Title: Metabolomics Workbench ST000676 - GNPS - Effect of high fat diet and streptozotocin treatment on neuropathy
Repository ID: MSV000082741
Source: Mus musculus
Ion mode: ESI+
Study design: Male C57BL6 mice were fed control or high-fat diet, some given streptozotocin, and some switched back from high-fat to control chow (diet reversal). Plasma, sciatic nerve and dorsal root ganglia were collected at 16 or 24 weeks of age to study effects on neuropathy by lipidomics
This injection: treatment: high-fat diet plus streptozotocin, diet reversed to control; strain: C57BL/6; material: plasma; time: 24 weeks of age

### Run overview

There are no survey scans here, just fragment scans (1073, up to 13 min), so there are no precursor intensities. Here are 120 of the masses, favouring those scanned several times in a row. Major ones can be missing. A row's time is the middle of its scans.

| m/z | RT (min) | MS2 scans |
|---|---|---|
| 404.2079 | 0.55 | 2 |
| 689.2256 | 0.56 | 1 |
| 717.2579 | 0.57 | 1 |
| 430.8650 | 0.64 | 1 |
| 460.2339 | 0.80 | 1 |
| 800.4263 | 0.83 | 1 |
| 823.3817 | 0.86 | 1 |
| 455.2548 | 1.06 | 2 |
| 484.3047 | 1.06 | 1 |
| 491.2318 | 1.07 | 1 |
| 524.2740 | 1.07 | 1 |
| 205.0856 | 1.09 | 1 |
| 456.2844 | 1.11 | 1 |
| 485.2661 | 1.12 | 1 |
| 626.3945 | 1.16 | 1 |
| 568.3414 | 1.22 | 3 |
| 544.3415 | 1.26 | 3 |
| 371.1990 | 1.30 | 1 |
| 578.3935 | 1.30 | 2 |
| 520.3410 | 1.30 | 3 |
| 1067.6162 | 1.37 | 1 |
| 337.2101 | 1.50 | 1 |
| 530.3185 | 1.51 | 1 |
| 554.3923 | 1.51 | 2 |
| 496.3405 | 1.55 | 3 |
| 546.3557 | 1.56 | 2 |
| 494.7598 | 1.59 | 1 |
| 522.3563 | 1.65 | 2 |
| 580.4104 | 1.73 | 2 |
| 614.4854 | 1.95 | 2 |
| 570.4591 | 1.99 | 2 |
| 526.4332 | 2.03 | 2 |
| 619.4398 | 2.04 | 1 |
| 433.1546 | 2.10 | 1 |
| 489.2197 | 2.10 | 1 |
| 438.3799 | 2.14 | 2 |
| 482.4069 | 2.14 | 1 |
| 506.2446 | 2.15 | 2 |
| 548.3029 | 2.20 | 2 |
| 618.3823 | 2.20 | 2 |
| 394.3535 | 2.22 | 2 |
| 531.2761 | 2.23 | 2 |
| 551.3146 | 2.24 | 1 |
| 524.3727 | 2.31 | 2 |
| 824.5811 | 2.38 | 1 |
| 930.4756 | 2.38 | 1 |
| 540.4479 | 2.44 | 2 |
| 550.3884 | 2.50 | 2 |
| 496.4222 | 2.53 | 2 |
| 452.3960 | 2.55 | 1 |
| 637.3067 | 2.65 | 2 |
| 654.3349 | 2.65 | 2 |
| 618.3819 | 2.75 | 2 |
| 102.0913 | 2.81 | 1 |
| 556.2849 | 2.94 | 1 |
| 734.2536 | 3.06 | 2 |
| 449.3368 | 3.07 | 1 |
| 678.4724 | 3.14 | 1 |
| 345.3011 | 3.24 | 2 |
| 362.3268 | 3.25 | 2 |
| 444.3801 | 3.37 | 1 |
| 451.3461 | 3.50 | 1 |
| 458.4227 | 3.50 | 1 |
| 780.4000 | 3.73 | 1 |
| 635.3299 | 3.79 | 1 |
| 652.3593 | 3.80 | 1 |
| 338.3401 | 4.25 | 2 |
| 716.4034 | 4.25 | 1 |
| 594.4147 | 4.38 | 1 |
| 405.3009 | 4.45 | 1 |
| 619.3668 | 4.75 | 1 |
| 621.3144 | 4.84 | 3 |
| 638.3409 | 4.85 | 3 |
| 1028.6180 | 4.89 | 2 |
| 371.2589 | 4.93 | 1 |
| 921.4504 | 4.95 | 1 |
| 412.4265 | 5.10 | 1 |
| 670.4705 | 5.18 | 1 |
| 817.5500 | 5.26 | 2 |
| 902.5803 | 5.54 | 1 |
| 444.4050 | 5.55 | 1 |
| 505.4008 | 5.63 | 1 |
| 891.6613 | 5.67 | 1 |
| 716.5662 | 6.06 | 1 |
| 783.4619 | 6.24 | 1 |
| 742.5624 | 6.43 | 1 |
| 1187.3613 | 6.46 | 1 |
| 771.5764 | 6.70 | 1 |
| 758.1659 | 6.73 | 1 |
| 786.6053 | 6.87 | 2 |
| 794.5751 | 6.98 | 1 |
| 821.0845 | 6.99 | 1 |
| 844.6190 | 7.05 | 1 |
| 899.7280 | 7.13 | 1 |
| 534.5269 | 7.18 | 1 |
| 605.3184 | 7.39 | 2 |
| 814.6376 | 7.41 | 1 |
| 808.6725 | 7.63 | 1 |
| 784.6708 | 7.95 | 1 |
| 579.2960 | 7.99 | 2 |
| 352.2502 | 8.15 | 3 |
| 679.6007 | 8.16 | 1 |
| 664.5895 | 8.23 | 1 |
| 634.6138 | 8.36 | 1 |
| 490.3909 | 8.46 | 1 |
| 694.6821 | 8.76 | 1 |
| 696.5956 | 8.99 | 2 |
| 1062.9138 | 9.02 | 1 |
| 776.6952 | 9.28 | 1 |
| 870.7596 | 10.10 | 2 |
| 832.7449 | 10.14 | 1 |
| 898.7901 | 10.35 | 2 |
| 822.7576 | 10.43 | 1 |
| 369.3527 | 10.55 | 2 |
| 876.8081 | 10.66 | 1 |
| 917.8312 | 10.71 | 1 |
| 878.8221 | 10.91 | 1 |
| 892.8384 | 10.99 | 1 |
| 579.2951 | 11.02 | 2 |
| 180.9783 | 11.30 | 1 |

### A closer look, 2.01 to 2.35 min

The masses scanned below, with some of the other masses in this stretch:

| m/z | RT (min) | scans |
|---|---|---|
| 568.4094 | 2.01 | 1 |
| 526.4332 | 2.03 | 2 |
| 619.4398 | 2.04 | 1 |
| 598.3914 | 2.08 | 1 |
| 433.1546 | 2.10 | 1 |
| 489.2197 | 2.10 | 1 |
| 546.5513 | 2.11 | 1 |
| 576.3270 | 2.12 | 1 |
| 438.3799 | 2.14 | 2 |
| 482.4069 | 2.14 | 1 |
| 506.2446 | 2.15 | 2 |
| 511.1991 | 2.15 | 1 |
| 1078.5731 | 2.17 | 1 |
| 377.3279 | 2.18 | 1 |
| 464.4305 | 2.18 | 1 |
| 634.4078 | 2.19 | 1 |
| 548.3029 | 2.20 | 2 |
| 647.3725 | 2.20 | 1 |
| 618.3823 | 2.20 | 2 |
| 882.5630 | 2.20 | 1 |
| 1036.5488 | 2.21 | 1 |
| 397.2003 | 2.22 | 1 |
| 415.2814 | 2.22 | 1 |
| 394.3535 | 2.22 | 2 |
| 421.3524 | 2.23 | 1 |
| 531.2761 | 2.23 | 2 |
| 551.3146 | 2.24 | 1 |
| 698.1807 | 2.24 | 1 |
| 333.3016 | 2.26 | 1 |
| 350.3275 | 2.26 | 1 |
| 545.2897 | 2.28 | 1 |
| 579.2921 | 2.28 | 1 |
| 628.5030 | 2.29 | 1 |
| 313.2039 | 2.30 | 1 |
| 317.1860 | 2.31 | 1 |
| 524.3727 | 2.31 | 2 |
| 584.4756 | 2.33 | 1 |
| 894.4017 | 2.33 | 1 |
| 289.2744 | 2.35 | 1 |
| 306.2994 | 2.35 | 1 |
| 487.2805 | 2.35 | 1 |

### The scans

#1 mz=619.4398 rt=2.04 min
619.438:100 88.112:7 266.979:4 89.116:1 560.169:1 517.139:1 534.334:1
Ion formula C31H64NaO10+; adduct and structure open. Another ion of the same compound would help confirm this.

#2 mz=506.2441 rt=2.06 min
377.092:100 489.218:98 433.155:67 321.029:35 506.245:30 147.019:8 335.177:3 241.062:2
C23H42NO7P2+; most likely C23H38O7P2 as [M+NH4]+. No structure assigned. Confidence 0.81.
Assigned peaks:
m/z 147.019 C5H8O3P+
m/z 321.029 C11H15O7P2+
m/z 377.092 C15H23O7P2+
m/z 433.155 C19H31O7P2+ (loss of C4H11N)
m/z 489.218 C23H39O7P2+ (loss of NH3)
m/z 506.245 precursor
Possible structures for C23H38O7P2 [M+NH4]+ (probability):
CC(C)(C)c1cc(C(C)(C)C)c(OP2OCC3(CO2)COP(=O)(O)OC3)c(C(C)(C)C)c1 (in silico), p=0.18
not listed, p=0.82

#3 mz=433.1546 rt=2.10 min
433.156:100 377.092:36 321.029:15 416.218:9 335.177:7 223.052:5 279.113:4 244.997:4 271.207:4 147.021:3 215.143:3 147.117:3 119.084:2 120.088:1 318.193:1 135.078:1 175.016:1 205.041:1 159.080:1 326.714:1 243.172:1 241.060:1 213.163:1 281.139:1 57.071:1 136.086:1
Mass differences fit C4H8 to 377.092, H3PO4 to 335.177.

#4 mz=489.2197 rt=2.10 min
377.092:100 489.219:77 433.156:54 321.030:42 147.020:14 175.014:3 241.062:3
Appears at about the same time as scan 2, and together they fit one molecule, C23H38O7P2, as [M+NH4]+ there and [M+H]+ here. That would make the ion C23H39O7P2+.
Assigned peaks:
m/z 147.020 C5H8O3P+
m/z 321.030 C11H15O7P2+
m/z 377.092 C15H23O7P2+
m/z 433.156 C19H31O7P2+ (loss of C4H8)
m/z 489.219 precursor

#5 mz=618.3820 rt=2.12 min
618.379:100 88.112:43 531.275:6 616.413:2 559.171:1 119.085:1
Low-mass fragments fit 88.112 C5H14N+. Tentative formulas, best first: C38H52NO6+, score 0.22.

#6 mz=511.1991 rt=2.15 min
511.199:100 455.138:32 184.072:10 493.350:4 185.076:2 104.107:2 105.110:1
Appears at about the same time as scan 2, and together they fit one molecule, C23H38O7P2, as [M+NH4]+ there and [M+Na]+ here. The ion is then C23H38NaO7P2+.
Assigned peaks:
m/z 455.138 C19H30NaO7P2+ (loss of C4H8)
m/z 511.199 precursor

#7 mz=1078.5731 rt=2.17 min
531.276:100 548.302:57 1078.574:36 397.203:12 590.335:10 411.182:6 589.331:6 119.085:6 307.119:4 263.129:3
Ion formula probably C66H80NO12+. Another ion of the same compound would help confirm this. Much of the strong signal is not assigned to this ion.

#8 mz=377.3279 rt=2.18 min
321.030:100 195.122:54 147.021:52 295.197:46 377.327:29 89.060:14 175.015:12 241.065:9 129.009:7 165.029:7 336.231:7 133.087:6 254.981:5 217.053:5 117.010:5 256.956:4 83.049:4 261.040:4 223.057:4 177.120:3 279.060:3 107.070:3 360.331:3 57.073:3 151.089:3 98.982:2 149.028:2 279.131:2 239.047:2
Ion formula probably C21H45O5+.

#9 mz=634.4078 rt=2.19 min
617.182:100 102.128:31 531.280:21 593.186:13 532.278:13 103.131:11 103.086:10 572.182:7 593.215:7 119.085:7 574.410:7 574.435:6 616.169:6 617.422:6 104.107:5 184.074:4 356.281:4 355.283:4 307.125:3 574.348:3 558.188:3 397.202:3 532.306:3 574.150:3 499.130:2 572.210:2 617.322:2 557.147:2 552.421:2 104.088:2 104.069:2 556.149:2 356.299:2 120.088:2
Low-mass fragments fit 104.107 C5H14NO+, 103.086 C4H11N2O+, 102.128 C6H16N+.

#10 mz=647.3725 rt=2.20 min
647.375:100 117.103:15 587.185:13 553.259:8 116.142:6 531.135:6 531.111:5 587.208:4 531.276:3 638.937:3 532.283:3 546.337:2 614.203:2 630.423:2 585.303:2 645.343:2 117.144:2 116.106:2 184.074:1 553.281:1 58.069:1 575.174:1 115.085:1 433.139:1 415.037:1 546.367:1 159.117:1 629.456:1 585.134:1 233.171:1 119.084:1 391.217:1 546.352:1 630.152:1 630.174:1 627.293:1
Low-mass fragments fit 117.103 C5H13N2O+, 116.142 C7H18N+, 115.085 C5H11N2O+.

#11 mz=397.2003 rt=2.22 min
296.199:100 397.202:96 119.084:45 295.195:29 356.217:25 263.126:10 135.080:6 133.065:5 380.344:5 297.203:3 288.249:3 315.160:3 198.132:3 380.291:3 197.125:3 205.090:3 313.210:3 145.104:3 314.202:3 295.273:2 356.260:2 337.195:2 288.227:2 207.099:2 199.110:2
Ion formula probably C24H29O5+. This scan alone may not settle the call. Much of the strong signal is not assigned to this ion.

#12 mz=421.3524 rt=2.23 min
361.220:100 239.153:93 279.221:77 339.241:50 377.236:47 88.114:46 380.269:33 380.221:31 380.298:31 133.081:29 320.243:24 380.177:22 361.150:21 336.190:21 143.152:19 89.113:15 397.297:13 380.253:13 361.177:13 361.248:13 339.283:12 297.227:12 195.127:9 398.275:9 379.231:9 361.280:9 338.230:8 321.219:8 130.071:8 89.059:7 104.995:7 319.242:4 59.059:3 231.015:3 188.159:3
Ion formula probably C23H49O6+. This scan alone may not settle the call.

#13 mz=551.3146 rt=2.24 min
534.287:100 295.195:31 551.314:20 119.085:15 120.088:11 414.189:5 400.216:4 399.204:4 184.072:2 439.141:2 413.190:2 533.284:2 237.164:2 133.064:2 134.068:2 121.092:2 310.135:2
Mass differences fit NH3 to 534.287. Tentative formulas, best first: C32H43N2O6+, score 0.40.

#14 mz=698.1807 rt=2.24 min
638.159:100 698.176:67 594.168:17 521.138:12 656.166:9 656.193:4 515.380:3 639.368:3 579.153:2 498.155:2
Mass differences fit C2H4O2 to 638.159. Tentative formulas, best first: C26H36NO21+, score 0.09.

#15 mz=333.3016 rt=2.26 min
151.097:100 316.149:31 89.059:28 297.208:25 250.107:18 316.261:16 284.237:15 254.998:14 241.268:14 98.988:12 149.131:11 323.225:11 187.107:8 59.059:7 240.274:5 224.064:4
Ion formula C19H41O4+; adduct and structure open. This scan alone may not settle the call.

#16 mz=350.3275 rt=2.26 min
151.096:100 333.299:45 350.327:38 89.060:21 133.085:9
Likely 2-[2-(2-tridecoxyethoxy)ethoxy]ethanol, CCCCCCCCCCCCCOCCOCCOCCO or a close isomer (C19H40O4, [M+NH4]+). Confidence 0.71. Class: Organooxygen compounds.
Assigned peaks:
m/z 151.096 C6H15O4+
m/z 333.299 C19H41O4+ (loss of NH3)
m/z 350.327 precursor

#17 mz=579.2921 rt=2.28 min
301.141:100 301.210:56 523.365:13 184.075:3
Ion formula probably C32H44NaO8+. This scan alone may not settle the call. Confidence 0.88.

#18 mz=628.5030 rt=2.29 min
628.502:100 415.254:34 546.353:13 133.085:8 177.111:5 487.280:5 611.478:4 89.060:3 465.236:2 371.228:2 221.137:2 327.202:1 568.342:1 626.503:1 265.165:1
C32H70NO10+; most likely C32H66O10 as [M+NH4]+. No structure assigned. Confidence 0.85. Class: Organooxygen compounds.
Assigned peaks:
m/z 89.060 C4H9O2+
m/z 133.085 C6H13O3+
m/z 177.111 C8H17O4+
m/z 221.137 C10H21O5+
m/z 327.202 C14H31O8+
m/z 371.228 C16H35O9+
m/z 415.254 C18H39O10+
m/z 611.478 C32H67O10+ (loss of NH3)
m/z 628.502 precursor
Possible structures for C32H66O10 [M+NH4]+ (probability):
CCCCCCCCCCCCCCOCCOCCOCCOCCOCCOCCOCCOCCOCCO, p=0.44
CCCCCCCCCCCCC(C)OCCOCCOCCOCCOCCOCCOCCOCCOCCO (in silico), p=0.03
not listed, p=0.53

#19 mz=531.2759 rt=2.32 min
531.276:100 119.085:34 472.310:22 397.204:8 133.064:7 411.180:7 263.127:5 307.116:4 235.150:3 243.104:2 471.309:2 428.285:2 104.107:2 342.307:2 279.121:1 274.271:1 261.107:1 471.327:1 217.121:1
Ion formula probably C33H39O6+. Another ion of the same compound would help confirm this. Confidence 0.87.
Assigned peaks:
m/z 119.085 C9H11+
m/z 133.064 C9H9O+
m/z 263.127 C15H19O4+
m/z 307.116 C16H19O6+
m/z 397.204 C24H29O5+
m/z 411.180 C24H27O6+
m/z 531.276 precursor

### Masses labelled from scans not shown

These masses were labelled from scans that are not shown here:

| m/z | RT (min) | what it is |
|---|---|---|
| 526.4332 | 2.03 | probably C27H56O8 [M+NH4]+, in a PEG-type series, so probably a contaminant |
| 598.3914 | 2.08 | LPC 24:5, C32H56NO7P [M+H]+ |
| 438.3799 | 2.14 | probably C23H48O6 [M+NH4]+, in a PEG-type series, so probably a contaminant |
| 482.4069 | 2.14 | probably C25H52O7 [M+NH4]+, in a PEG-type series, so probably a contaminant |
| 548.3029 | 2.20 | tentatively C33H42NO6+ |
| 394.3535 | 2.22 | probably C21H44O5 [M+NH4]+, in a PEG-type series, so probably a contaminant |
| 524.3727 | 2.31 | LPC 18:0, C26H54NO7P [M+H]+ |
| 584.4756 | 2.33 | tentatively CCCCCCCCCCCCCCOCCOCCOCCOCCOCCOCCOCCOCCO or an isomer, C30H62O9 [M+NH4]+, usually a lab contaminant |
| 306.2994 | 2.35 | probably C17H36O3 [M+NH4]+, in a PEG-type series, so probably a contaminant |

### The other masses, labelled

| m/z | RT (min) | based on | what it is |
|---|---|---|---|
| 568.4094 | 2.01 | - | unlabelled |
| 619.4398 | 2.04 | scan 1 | probably C31H64NaO10+ |
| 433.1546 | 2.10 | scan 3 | unlabelled |
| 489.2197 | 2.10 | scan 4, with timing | probably [M+H]+ of the molecule that gives 506.2446 (C23H38O7P2) |
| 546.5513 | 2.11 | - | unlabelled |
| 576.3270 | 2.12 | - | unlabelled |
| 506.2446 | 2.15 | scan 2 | probably C23H38O7P2 [M+NH4]+ |
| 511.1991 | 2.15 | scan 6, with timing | probably [M+Na]+ of the molecule that gives 506.2446 (C23H38O7P2) |
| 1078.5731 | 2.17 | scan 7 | tentatively C66H80NO12+ (the spectrum may be mixed) |
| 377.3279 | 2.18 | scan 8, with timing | probably [M+H]+ of the molecule that gives 394.3535 (C21H44O5), in a PEG-type series, so probably a contaminant |
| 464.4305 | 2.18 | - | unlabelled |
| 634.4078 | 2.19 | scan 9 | unlabelled |
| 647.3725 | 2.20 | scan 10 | unlabelled |
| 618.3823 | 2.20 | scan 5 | unlabelled |
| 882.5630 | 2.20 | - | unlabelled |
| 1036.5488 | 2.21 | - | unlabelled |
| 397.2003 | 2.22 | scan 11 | tentatively C24H29O5+ (the spectrum may be mixed) |
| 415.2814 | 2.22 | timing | probably [M+K]+ of the molecule that gives 394.3535 (C21H44O5), in a PEG-type series, so probably a contaminant |
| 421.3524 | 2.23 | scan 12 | tentatively C23H49O6+ |
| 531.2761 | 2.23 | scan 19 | tentatively C33H39O6+ |
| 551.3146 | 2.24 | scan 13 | unlabelled |
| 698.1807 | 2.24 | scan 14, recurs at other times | unlabelled (perhaps background, or a peak's tail) |
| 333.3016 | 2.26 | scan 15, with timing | probably [M+H]+ of the molecule that gives 350.3275 (likely 2-[2-(2-tridecoxyethoxy)ethoxy]ethanol or an isomer), usually a lab contaminant |
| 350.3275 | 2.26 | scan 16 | likely 2-[2-(2-tridecoxyethoxy)ethoxy]ethanol or an isomer, C19H40O4 [M+NH4]+, usually a lab contaminant |
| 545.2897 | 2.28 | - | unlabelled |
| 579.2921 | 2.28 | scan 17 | tentatively C32H44NaO8+ |
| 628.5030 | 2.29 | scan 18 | probably C32H66O10 [M+NH4]+, in a PEG-type series, so probably a contaminant |
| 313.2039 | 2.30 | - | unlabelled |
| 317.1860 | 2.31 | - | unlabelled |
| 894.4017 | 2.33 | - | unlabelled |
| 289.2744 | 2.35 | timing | probably [M+H]+ of the molecule that gives 306.2994 (C17H36O3), in a PEG-type series, so probably a contaminant |
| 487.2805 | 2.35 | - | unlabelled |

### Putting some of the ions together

- At 2.15 min, 3 masses probably come from one molecule, C23H38O7P2: 506.2446 [M+NH4]+, 489.2197 [M+H]+ and 511.1991 [M+Na]+.
- At 2.22 min, 3 masses probably come from one molecule, C21H44O5, in a PEG-type series, so probably a contaminant: 394.3535 [M+NH4]+, 377.3279 [M+H]+ and 415.2814 [M+K]+.
- At 2.26 min, 2 masses probably come from one molecule, likely 2-[2-(2-tridecoxyethoxy)ethoxy]ethanol or an isomer (C19H40O4), usually a lab contaminant: 350.3275 [M+NH4]+ and 333.3016 [M+H]+.
- At 2.35 min, 2 masses probably come from one molecule, C17H36O3, in a PEG-type series, so probably a contaminant: 306.2994 [M+NH4]+ and 289.2744 [M+H]+.